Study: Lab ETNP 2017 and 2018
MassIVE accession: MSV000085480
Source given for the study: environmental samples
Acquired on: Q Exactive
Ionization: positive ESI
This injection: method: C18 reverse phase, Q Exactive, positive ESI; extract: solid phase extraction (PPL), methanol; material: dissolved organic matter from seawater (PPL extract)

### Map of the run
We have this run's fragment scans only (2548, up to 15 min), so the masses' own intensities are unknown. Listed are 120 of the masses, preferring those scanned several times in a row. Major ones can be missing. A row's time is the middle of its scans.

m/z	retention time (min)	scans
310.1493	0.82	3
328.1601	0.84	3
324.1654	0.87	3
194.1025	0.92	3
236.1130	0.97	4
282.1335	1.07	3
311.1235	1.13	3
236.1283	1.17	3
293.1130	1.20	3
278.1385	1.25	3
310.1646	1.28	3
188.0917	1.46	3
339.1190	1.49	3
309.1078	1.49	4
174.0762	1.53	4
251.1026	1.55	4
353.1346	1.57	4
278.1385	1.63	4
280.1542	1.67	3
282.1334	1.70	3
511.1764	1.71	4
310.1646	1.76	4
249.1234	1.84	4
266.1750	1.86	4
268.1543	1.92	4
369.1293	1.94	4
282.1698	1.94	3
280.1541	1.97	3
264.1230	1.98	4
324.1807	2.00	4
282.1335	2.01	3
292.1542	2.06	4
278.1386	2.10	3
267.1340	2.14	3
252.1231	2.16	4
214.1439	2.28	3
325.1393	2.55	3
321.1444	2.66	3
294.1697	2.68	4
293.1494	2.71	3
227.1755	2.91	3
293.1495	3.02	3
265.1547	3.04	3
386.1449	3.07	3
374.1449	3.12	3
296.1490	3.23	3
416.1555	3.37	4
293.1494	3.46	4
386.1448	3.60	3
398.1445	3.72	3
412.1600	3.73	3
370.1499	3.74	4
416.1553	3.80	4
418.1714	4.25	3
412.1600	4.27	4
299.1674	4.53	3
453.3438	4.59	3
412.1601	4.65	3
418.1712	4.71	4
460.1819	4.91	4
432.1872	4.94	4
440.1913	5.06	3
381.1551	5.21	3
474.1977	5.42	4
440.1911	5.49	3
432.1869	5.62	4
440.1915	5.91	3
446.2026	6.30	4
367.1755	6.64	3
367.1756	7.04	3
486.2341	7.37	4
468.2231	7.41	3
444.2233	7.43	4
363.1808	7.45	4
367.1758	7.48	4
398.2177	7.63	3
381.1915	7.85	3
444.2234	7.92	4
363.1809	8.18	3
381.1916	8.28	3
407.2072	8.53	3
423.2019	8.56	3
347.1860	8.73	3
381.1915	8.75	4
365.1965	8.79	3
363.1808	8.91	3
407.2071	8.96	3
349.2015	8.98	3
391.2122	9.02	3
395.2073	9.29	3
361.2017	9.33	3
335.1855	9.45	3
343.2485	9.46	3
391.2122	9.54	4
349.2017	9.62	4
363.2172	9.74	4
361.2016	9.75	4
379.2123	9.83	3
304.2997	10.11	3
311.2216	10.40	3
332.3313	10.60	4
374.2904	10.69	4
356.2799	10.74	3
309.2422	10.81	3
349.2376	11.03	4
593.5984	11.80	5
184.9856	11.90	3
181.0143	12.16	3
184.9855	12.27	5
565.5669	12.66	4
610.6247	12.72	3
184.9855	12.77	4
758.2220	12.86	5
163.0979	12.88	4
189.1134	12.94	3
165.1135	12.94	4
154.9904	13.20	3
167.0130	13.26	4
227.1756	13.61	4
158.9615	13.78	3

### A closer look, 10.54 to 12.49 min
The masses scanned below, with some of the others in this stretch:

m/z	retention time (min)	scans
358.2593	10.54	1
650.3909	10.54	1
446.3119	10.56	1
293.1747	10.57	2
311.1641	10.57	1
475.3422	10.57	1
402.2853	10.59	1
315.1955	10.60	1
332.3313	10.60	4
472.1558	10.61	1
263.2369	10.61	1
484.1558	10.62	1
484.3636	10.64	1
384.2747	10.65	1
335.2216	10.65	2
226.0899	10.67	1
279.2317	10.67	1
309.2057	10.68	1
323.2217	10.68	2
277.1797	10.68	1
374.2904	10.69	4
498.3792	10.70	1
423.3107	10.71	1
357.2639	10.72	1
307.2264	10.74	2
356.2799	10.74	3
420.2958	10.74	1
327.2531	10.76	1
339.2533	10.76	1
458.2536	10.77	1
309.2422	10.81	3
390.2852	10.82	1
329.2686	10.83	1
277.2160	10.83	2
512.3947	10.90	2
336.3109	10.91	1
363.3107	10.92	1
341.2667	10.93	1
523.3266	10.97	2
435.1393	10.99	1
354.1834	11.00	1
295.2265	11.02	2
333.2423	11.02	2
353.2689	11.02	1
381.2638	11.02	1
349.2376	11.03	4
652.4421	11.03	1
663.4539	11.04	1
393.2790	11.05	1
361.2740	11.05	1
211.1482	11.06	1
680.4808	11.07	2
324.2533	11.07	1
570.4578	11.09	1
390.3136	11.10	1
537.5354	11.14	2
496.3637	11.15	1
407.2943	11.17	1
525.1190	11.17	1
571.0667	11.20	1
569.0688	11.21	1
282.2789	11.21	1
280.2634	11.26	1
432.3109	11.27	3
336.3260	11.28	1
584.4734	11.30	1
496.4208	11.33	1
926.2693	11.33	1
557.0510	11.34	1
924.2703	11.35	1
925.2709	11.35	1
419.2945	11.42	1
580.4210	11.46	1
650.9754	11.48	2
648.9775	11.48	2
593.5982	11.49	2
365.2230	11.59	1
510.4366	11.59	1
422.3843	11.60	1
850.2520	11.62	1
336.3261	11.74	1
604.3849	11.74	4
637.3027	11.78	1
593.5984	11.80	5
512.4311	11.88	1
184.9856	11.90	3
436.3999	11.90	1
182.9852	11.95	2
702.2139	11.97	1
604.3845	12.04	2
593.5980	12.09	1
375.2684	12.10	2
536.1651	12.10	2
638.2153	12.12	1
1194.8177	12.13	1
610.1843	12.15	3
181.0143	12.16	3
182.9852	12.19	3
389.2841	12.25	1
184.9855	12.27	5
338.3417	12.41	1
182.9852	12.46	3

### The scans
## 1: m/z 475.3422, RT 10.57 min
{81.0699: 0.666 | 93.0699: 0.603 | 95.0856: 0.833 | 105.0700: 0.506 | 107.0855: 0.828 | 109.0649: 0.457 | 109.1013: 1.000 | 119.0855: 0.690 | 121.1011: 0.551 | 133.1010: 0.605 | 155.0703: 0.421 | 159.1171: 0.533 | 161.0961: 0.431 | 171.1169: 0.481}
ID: The ion is C29H47O5+.

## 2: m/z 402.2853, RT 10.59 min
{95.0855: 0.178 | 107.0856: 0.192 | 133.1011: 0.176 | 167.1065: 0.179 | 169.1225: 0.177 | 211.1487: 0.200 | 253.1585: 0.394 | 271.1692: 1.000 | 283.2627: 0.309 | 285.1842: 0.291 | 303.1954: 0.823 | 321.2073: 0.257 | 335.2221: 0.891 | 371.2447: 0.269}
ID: Fragment formulas: 335.2221 C20H31O4+, 303.1954 C19H27O3+, 285.1842 C19H25O2+, 283.2627 C18H35O2+, 271.1692 C18H23O2+, 211.1487 C16H19+. Ion C21H40NO6+, likely [M+NH4]+ of C21H36O6; structure open.

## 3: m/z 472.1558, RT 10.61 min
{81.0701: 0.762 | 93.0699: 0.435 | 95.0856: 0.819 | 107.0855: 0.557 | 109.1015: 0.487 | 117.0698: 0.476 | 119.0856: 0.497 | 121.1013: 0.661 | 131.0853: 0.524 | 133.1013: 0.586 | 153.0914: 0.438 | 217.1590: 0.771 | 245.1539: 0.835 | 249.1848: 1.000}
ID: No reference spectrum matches. Tentative formulas, best first: C19H26N3O11+, score 0.30. Small ions: 133.1013 C10H13+, 121.1013 C9H13+, 107.0855 C8H11+, 95.0856 C7H11+, 81.0701 C6H9+.

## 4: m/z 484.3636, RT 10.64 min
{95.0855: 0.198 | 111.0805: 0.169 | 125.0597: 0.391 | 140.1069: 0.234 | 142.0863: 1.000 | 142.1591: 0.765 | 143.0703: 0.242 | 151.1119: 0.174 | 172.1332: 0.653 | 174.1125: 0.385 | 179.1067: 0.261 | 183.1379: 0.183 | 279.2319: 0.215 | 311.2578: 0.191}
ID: Assigned ions: 172.1332 C9H18NO2+, 142.1591 C9H20N+, 142.0863 C7H12NO2+, 125.0597 C7H9O2+. Tentative composition C27H50NO6+.

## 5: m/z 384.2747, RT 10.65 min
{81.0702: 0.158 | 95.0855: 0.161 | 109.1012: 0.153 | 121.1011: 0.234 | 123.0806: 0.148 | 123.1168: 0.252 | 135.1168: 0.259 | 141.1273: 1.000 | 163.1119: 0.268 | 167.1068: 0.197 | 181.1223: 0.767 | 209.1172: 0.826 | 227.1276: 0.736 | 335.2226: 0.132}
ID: Fragments: 227.1276 C12H19O4+, 209.1172 C12H17O3+, 181.1223 C11H17O2+, 163.1119 C11H15O+, 141.1273 C9H17O+, 135.1168 C10H15+. Ion C21H38NO5+, likely [M+NH4]+ of C21H34O5; structure open.

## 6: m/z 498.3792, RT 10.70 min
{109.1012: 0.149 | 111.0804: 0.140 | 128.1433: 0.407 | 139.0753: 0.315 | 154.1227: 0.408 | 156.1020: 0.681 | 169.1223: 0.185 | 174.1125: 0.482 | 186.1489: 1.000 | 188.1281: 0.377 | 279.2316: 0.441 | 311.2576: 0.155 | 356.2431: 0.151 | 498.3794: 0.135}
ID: The ion is C28H52NO6+. Class: Fatty Acyls.

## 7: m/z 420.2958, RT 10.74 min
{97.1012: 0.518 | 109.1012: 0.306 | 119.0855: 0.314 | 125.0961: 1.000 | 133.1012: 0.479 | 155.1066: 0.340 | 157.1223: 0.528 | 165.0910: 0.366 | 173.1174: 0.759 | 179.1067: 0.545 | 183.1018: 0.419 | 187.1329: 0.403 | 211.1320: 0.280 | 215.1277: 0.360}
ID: Ion C21H42NO7+, likely [M+NH4]+ of C21H38O7; structure open.

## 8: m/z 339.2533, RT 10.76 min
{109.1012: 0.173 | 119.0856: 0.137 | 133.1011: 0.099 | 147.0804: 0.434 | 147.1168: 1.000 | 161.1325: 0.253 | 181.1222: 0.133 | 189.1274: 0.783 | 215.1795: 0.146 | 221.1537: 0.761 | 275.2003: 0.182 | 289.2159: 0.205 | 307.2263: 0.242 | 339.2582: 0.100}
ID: Fragment formulas: 307.2263 C19H31O3+, 289.2159 C19H29O2+, 221.1537 C14H21O2+, 161.1325 C12H17+, 147.1168 C11H15+, 147.0804 C10H11O+. The ion is C20H35O4+.

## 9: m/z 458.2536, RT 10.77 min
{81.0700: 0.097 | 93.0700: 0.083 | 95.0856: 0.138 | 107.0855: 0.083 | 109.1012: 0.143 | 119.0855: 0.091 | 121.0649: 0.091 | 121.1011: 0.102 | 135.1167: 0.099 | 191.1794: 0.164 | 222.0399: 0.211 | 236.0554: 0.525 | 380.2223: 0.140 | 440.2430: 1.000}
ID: Assigned ions: 440.2430 C26H34NO5+, 236.0554 C11H10NO5+, 222.0399 C10H8NO5+. The ion is C26H36NO6+.

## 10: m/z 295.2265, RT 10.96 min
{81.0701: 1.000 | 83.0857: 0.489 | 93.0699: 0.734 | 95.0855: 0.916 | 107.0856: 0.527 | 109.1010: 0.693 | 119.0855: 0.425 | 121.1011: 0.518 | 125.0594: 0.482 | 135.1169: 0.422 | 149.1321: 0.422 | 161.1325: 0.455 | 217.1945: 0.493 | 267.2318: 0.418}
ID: Peaks explained: 109.1010 C8H13+, 95.0855 C7H11+, 93.0699 C7H9+, 81.0701 C6H9+. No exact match. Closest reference: FA 18:2 ([M+H-H2O]+ 263.2369), shifted by +31.9898 (+O2). 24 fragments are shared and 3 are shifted. That gives C18H31O3+. The scaffold is a hypothesis.

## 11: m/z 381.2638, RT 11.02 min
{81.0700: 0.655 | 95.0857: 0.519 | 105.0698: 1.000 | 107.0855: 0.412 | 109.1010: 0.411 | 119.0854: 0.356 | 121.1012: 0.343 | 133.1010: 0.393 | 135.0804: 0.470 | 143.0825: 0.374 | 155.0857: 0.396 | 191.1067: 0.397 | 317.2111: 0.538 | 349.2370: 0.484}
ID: The ion is C22H37O5+.

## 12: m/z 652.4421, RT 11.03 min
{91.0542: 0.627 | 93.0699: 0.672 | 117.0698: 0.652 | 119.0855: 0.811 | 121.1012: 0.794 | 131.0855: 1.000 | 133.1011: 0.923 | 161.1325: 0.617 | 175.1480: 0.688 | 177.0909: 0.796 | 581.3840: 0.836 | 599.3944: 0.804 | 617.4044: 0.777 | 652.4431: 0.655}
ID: Ion C36H62NO9+, likely [M+NH4]+ of C36H58O9; structure open.

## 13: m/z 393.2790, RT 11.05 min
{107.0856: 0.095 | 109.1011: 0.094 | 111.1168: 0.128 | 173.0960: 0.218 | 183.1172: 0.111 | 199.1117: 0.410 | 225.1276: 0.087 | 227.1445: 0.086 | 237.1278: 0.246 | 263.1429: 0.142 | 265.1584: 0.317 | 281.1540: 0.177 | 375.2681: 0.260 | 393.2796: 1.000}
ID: The ion is C27H37O2+.

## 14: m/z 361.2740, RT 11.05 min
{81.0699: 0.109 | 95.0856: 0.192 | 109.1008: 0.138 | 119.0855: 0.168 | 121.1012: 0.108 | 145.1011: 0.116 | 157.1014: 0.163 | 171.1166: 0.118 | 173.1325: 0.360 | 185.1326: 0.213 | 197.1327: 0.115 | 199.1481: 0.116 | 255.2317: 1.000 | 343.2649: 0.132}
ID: The ion is C23H37O3+.

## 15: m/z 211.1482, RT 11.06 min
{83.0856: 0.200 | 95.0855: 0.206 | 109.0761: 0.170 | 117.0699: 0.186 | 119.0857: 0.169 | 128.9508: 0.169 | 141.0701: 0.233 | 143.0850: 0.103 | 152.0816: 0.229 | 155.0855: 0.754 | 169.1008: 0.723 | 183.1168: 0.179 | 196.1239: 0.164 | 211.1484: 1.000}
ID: The ion is C16H19+.

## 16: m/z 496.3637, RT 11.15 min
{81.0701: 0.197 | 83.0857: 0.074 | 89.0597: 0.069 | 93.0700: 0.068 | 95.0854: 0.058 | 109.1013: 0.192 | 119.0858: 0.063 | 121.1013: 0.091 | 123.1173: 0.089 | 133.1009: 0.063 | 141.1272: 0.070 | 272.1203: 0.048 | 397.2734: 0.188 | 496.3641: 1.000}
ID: Tentative composition C28H50NO6+.

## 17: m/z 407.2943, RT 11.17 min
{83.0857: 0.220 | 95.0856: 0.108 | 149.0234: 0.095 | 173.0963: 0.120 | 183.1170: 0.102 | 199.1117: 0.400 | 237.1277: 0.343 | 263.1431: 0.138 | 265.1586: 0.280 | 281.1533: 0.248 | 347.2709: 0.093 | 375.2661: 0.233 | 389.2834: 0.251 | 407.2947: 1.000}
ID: The ion is C28H39O2+.

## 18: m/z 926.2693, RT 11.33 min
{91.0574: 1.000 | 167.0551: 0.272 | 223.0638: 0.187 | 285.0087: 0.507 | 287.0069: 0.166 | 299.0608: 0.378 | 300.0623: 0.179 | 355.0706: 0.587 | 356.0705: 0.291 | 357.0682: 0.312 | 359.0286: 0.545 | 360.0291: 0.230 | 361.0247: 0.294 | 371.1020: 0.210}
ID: Reads as siloxane background ion.

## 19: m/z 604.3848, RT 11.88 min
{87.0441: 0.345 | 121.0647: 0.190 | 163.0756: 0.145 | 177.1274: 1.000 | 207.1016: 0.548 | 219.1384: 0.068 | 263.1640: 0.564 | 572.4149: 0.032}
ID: [M+NH4]+ of C34H50O8, probably Cc1cc(CCC(=O)OCCOCCOCCOC(=O)CCc2cc(C)c(O)c(C(C)(C)C)c2)cc(C(C)(C)C)c1O. Class: Benzene and substituted derivatives.
Structure candidates for C34H50O8 [M+NH4]+, most likely first:
- Cc1cc(CCC(=O)OCCOCCOCCOC(=O)CCc2cc(C)c(O)c(C(C)(C)C)c2)cc(C(C)(C)C)c1O 85%
- not listed 15%

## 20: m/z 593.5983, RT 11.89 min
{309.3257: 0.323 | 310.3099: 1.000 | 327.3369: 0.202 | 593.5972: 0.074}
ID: Likely CCCCCCCCCCCCCCCCCC(=O)NCCNC(=O)CCCCCCCCCCCCCCCCC or a close isomer (C38H76N2O2, [M+H]+). Class: Fatty Acyls.

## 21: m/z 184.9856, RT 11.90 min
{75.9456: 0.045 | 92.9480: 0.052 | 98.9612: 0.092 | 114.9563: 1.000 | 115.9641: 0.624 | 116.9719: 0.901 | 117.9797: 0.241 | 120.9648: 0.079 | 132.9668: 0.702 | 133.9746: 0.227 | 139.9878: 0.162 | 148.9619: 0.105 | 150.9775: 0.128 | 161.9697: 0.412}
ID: Reads as inorganic or metal-containing ion.

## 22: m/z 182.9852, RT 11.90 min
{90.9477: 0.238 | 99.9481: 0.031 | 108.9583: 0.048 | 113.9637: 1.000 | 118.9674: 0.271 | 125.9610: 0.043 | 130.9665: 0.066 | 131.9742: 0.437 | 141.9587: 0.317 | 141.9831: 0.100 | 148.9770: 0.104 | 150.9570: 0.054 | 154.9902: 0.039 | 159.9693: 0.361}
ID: Likely iron adduct ion: FeC5H7N2O2+.

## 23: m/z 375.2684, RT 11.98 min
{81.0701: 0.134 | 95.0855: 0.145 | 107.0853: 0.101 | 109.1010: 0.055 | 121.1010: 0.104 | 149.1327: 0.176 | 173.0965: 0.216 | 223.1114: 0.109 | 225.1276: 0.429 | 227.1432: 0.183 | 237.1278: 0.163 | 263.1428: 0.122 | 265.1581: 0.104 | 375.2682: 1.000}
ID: Assigned product ions: 227.1432 C16H19O+, 225.1276 C16H17O+, 173.0965 C12H13O+. Tentative composition C27H35O+.

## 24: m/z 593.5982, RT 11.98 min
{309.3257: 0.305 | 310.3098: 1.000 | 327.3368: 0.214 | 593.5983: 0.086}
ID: Likely CCCCCCCCCCCCCCCCCC(=O)NCCNC(=O)CCCCCCCCCCCCCCCCC or a close isomer (C38H76N2O2, [M+H]+). Class: Fatty Acyls.

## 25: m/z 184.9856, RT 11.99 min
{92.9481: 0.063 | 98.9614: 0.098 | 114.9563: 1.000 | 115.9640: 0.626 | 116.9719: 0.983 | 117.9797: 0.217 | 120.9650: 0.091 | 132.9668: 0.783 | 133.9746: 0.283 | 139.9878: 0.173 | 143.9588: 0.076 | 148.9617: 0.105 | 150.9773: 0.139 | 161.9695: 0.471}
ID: Reads as inorganic or metal-containing ion.

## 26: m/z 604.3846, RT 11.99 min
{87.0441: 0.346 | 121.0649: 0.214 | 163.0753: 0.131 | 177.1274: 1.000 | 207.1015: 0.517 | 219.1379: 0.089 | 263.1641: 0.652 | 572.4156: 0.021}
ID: [M+NH4]+ of C34H50O8, probably Cc1cc(CCC(=O)OCCOCCOCCOC(=O)CCc2cc(C)c(O)c(C(C)(C)C)c2)cc(C(C)(C)C)c1O. Class: Benzene and substituted derivatives.
Structure candidates for C34H50O8 [M+NH4]+, most likely first:
- Cc1cc(CCC(=O)OCCOCCOCCOC(=O)CCc2cc(C)c(O)c(C(C)(C)C)c2)cc(C(C)(C)C)c1O 85%
- not listed 15%

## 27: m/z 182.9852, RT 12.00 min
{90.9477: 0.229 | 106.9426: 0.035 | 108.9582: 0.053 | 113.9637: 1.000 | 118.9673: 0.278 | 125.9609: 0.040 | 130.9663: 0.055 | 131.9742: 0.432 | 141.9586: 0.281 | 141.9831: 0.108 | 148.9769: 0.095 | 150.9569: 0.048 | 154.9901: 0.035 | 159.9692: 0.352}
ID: Likely iron adduct ion: FeC5H7N2O2+.

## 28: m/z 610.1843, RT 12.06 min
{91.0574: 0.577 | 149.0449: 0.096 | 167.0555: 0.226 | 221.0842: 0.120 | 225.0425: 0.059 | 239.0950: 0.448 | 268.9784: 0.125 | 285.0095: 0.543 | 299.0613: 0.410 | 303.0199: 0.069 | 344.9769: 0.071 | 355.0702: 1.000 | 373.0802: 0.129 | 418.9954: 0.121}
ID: Reads as siloxane background ion.

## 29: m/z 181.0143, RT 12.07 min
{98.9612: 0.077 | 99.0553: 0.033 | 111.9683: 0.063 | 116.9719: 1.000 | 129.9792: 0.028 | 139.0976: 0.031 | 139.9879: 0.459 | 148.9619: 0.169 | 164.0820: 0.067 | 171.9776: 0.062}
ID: Reads as inorganic or metal-containing ion.

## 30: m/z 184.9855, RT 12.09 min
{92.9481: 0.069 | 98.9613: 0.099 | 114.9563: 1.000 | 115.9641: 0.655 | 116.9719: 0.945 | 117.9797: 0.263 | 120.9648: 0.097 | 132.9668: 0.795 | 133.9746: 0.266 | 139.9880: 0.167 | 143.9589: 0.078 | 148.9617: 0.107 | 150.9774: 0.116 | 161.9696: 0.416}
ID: Reads as inorganic or metal-containing ion.

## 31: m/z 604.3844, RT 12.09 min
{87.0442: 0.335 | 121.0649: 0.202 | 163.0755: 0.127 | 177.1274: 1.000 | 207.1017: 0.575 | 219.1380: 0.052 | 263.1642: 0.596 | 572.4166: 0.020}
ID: Peaks explained: 263.1642 C16H23O3+, 207.1017 C12H15O3+, 177.1274 C12H17O+, 87.0442 C4H7O2+. [M+NH4]+ of C34H50O8, probably Cc1cc(CCC(=O)OCCOCCOCCOC(=O)CCc2cc(C)c(O)c(C(C)(C)C)c2)cc(C(C)(C)C)c1O. Class: Benzene and substituted derivatives.
Structure candidates for C34H50O8 [M+NH4]+, most likely first:
- Cc1cc(CCC(=O)OCCOCCOCCOC(=O)CCc2cc(C)c(O)c(C(C)(C)C)c2)cc(C(C)(C)C)c1O 85%
- not listed 15%

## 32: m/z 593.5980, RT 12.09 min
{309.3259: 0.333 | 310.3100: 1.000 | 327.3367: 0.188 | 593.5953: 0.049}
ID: Assigned product ions: 327.3367 C20H43N2O+, 310.3100 C20H40NO+, 309.3259 C20H41N2+. Likely CCCCCCCCCCCCCCCCCC(=O)NCCNC(=O)CCCCCCCCCCCCCCCCC or a close isomer (C38H76N2O2, [M+H]+). Class: Fatty Acyls.

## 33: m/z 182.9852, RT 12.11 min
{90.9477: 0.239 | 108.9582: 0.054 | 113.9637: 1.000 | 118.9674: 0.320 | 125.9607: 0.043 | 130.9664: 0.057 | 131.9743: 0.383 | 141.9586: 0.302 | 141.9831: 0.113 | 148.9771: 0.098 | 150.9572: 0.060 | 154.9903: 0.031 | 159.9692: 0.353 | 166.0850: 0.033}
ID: Likely iron adduct ion: FeC5H7N2O2+.

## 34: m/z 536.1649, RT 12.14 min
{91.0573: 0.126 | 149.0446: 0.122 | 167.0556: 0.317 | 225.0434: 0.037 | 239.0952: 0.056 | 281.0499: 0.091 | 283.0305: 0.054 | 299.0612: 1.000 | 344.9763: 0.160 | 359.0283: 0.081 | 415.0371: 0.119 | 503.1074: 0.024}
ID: Reads as siloxane background ion.

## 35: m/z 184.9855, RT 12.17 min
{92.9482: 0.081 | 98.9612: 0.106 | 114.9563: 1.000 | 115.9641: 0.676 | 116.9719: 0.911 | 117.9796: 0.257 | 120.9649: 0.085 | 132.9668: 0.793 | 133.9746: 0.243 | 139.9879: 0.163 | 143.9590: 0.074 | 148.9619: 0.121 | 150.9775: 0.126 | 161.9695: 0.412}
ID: Reads as inorganic or metal-containing ion.

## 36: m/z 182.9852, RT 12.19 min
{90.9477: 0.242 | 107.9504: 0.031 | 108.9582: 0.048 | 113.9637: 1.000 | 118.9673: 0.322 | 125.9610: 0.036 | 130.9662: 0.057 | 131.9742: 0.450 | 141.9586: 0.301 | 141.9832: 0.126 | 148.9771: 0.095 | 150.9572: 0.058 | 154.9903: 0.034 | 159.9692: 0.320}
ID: Likely iron adduct ion: FeC5H7N2O2+.

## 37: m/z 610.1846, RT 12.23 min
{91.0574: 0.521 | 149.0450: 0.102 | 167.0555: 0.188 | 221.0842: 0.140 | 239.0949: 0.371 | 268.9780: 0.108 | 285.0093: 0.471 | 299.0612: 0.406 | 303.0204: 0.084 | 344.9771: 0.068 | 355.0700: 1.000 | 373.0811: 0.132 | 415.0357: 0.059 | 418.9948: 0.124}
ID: Reads as siloxane background ion.

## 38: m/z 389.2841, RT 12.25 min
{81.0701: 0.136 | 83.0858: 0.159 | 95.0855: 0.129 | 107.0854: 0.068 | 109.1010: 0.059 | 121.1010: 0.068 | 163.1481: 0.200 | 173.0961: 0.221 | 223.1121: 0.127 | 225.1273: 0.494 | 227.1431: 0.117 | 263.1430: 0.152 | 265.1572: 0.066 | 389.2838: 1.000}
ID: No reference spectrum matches. Tentative formulas, best first: C28H37O+, score 0.88. Small ions: 163.1481 C12H19+, 121.1010 C9H13+, 95.0855 C7H11+, 83.0858 C6H11+, 81.0701 C6H9+.

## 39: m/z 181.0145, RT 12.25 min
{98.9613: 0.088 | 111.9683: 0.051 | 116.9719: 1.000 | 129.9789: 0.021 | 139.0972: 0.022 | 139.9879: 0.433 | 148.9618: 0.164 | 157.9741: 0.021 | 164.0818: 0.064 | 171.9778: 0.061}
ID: Reads as inorganic or metal-containing ion.

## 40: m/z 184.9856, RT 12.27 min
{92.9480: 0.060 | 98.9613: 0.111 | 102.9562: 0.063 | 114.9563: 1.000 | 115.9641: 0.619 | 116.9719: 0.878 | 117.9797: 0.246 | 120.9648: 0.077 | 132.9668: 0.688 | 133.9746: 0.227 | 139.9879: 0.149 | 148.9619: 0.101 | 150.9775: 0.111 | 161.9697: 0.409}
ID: Reads as inorganic or metal-containing ion.

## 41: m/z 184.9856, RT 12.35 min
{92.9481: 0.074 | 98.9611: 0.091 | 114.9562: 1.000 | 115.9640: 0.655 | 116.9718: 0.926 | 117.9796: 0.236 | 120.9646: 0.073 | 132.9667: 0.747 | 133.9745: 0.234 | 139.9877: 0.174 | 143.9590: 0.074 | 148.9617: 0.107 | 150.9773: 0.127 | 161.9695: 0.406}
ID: Reads as inorganic or metal-containing ion.

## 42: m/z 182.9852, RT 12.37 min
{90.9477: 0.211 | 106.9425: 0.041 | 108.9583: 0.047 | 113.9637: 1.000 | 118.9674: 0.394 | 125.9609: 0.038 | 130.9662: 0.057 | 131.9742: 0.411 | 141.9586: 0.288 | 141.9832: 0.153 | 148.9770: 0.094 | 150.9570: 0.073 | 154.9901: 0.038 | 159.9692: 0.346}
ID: Likely iron adduct ion: FeC5H7N2O2+.

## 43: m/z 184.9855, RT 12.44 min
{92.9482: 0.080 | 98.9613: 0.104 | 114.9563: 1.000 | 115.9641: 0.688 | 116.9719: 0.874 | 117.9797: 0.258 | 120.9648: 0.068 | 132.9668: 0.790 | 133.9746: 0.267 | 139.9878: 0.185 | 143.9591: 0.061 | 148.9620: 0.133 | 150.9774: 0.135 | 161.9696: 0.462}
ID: Reads as inorganic or metal-containing ion.

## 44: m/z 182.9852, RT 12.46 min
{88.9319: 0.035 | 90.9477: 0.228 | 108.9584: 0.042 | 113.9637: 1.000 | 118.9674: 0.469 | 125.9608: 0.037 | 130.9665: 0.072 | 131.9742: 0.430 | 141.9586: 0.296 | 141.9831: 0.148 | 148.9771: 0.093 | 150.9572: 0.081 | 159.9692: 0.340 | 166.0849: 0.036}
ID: Likely iron adduct ion: FeC5H7N2O2+.

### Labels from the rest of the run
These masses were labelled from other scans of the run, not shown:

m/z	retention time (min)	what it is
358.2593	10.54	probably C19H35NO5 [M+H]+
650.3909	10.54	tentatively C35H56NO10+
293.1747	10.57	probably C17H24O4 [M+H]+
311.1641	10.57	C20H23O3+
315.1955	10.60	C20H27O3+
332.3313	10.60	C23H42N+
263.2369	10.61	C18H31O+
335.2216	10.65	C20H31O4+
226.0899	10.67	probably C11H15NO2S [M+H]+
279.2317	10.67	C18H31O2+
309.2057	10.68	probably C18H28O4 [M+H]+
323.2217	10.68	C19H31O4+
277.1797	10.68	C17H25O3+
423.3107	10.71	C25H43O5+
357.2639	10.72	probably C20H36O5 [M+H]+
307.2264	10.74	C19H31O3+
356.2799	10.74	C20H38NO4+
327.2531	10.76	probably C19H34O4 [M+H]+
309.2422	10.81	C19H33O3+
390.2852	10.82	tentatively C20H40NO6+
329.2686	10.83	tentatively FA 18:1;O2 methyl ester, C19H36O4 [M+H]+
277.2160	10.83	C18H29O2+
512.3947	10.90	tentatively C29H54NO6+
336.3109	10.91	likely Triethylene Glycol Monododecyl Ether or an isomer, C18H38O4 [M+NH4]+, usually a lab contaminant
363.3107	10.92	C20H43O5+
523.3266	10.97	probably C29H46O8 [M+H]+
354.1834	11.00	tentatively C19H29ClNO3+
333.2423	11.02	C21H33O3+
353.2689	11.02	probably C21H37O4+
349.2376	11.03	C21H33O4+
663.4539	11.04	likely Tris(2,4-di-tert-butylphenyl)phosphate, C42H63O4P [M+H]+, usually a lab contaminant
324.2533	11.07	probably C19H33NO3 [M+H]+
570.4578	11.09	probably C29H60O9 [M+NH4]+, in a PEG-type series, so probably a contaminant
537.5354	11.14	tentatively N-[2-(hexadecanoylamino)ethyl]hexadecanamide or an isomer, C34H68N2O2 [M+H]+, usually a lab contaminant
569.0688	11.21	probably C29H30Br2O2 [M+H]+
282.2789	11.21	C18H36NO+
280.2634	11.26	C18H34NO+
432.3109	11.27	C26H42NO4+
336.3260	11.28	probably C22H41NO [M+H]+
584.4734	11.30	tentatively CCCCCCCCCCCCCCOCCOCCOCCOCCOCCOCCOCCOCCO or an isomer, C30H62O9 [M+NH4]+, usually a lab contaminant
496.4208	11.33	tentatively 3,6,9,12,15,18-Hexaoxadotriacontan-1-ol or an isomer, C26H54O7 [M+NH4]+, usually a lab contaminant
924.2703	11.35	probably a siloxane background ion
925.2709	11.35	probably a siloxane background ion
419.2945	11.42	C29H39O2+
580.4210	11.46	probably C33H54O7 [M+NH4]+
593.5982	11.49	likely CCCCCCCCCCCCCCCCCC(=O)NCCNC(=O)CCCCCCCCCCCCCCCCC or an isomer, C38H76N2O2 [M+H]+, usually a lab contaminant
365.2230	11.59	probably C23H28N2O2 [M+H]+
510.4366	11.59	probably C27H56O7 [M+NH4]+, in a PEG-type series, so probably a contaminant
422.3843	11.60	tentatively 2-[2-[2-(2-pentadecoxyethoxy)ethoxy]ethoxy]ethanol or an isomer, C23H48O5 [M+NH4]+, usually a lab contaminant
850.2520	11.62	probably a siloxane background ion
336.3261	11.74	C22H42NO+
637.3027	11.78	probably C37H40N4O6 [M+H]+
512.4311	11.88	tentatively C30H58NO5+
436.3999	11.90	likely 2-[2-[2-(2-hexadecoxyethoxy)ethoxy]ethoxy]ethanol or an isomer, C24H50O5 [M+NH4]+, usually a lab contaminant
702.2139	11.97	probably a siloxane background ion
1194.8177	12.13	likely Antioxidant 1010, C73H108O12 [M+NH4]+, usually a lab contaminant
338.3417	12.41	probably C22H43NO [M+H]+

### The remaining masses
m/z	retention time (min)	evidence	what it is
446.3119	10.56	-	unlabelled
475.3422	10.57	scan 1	C29H47O5+
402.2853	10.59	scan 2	probably C21H36O6 [M+NH4]+
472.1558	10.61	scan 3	unlabelled
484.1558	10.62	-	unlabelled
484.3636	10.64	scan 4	tentatively C27H50NO6+
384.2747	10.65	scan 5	probably C21H34O5 [M+NH4]+
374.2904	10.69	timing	probably [M+NH4]+ of the molecule that gives 357.2639 (C20H36O5)
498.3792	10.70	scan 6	C28H52NO6+
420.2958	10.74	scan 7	probably C21H38O7 [M+NH4]+
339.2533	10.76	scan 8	C20H35O4+
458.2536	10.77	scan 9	C26H36NO6+
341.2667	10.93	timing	probably [M+Na]+ of the molecule that gives 336.3109 (likely Triethylene Glycol Monododecyl Ether or an isomer), usually a lab contaminant
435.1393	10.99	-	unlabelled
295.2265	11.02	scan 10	C18H31O3+
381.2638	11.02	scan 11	C22H37O5+
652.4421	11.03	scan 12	probably C36H58O9 [M+NH4]+
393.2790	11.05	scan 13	C27H37O2+
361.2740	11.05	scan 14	C23H37O3+
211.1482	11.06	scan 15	C16H19+
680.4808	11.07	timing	probably [M+NH4]+ of the molecule that gives 663.4539 (likely Tris(2,4-di-tert-butylphenyl)phosphate), usually a lab contaminant
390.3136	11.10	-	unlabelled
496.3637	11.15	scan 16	tentatively C28H50NO6+
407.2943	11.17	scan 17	C28H39O2+
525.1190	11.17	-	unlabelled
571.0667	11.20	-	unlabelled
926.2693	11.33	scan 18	probably a siloxane background ion
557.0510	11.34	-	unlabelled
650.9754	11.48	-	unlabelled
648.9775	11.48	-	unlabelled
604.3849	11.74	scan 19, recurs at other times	likely Cc1cc(CCC(=O)OCCOCCOCCOC(=O)CCc2cc(C)c(O)c(C(C)(C)C)c2)cc(C(C)(C)C)c1O, C34H50O8 [M+NH4]+, usually a lab contaminant (perhaps background, or a peak's tail)
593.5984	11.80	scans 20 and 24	likely CCCCCCCCCCCCCCCCCC(=O)NCCNC(=O)CCCCCCCCCCCCCCCCC or an isomer, C38H76N2O2 [M+H]+, usually a lab contaminant
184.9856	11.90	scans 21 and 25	probably an inorganic or metal-containing ion
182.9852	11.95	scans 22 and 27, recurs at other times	probably an iron adduct ion (perhaps background, or a peak's tail)
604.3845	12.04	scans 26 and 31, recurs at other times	likely Cc1cc(CCC(=O)OCCOCCOCCOC(=O)CCc2cc(C)c(O)c(C(C)(C)C)c2)cc(C(C)(C)C)c1O, C34H50O8 [M+NH4]+, usually a lab contaminant (perhaps background, or a peak's tail)
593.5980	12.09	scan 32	likely CCCCCCCCCCCCCCCCCC(=O)NCCNC(=O)CCCCCCCCCCCCCCCCC or an isomer, C38H76N2O2 [M+H]+, usually a lab contaminant
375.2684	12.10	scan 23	tentatively C27H35O+
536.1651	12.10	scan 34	probably a siloxane background ion
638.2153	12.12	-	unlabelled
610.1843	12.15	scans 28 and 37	probably a siloxane background ion
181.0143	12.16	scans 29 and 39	probably an inorganic or metal-containing ion
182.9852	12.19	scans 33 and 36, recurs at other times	probably an iron adduct ion (perhaps background, or a peak's tail)
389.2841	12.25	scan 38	unlabelled
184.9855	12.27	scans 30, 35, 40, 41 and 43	probably an inorganic or metal-containing ion
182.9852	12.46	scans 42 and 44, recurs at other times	probably an iron adduct ion (perhaps background, or a peak's tail)

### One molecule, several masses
- At 10.72 min, 2 masses probably come from one molecule, C20H36O5: 357.2639 [M+H]+ and 374.2904 [M+NH4]+.
- At 10.91 min, 2 masses probably come from one molecule, likely Triethylene Glycol Monododecyl Ether or an isomer (C18H38O4), usually a lab contaminant: 336.3109 [M+NH4]+ and 341.2667 [M+Na]+.
- At 11.04 min, 2 masses probably come from one molecule, likely Tris(2,4-di-tert-butylphenyl)phosphate (C42H63O4P), usually a lab contaminant: 663.4539 [M+H]+ and 680.4808 [M+NH4]+.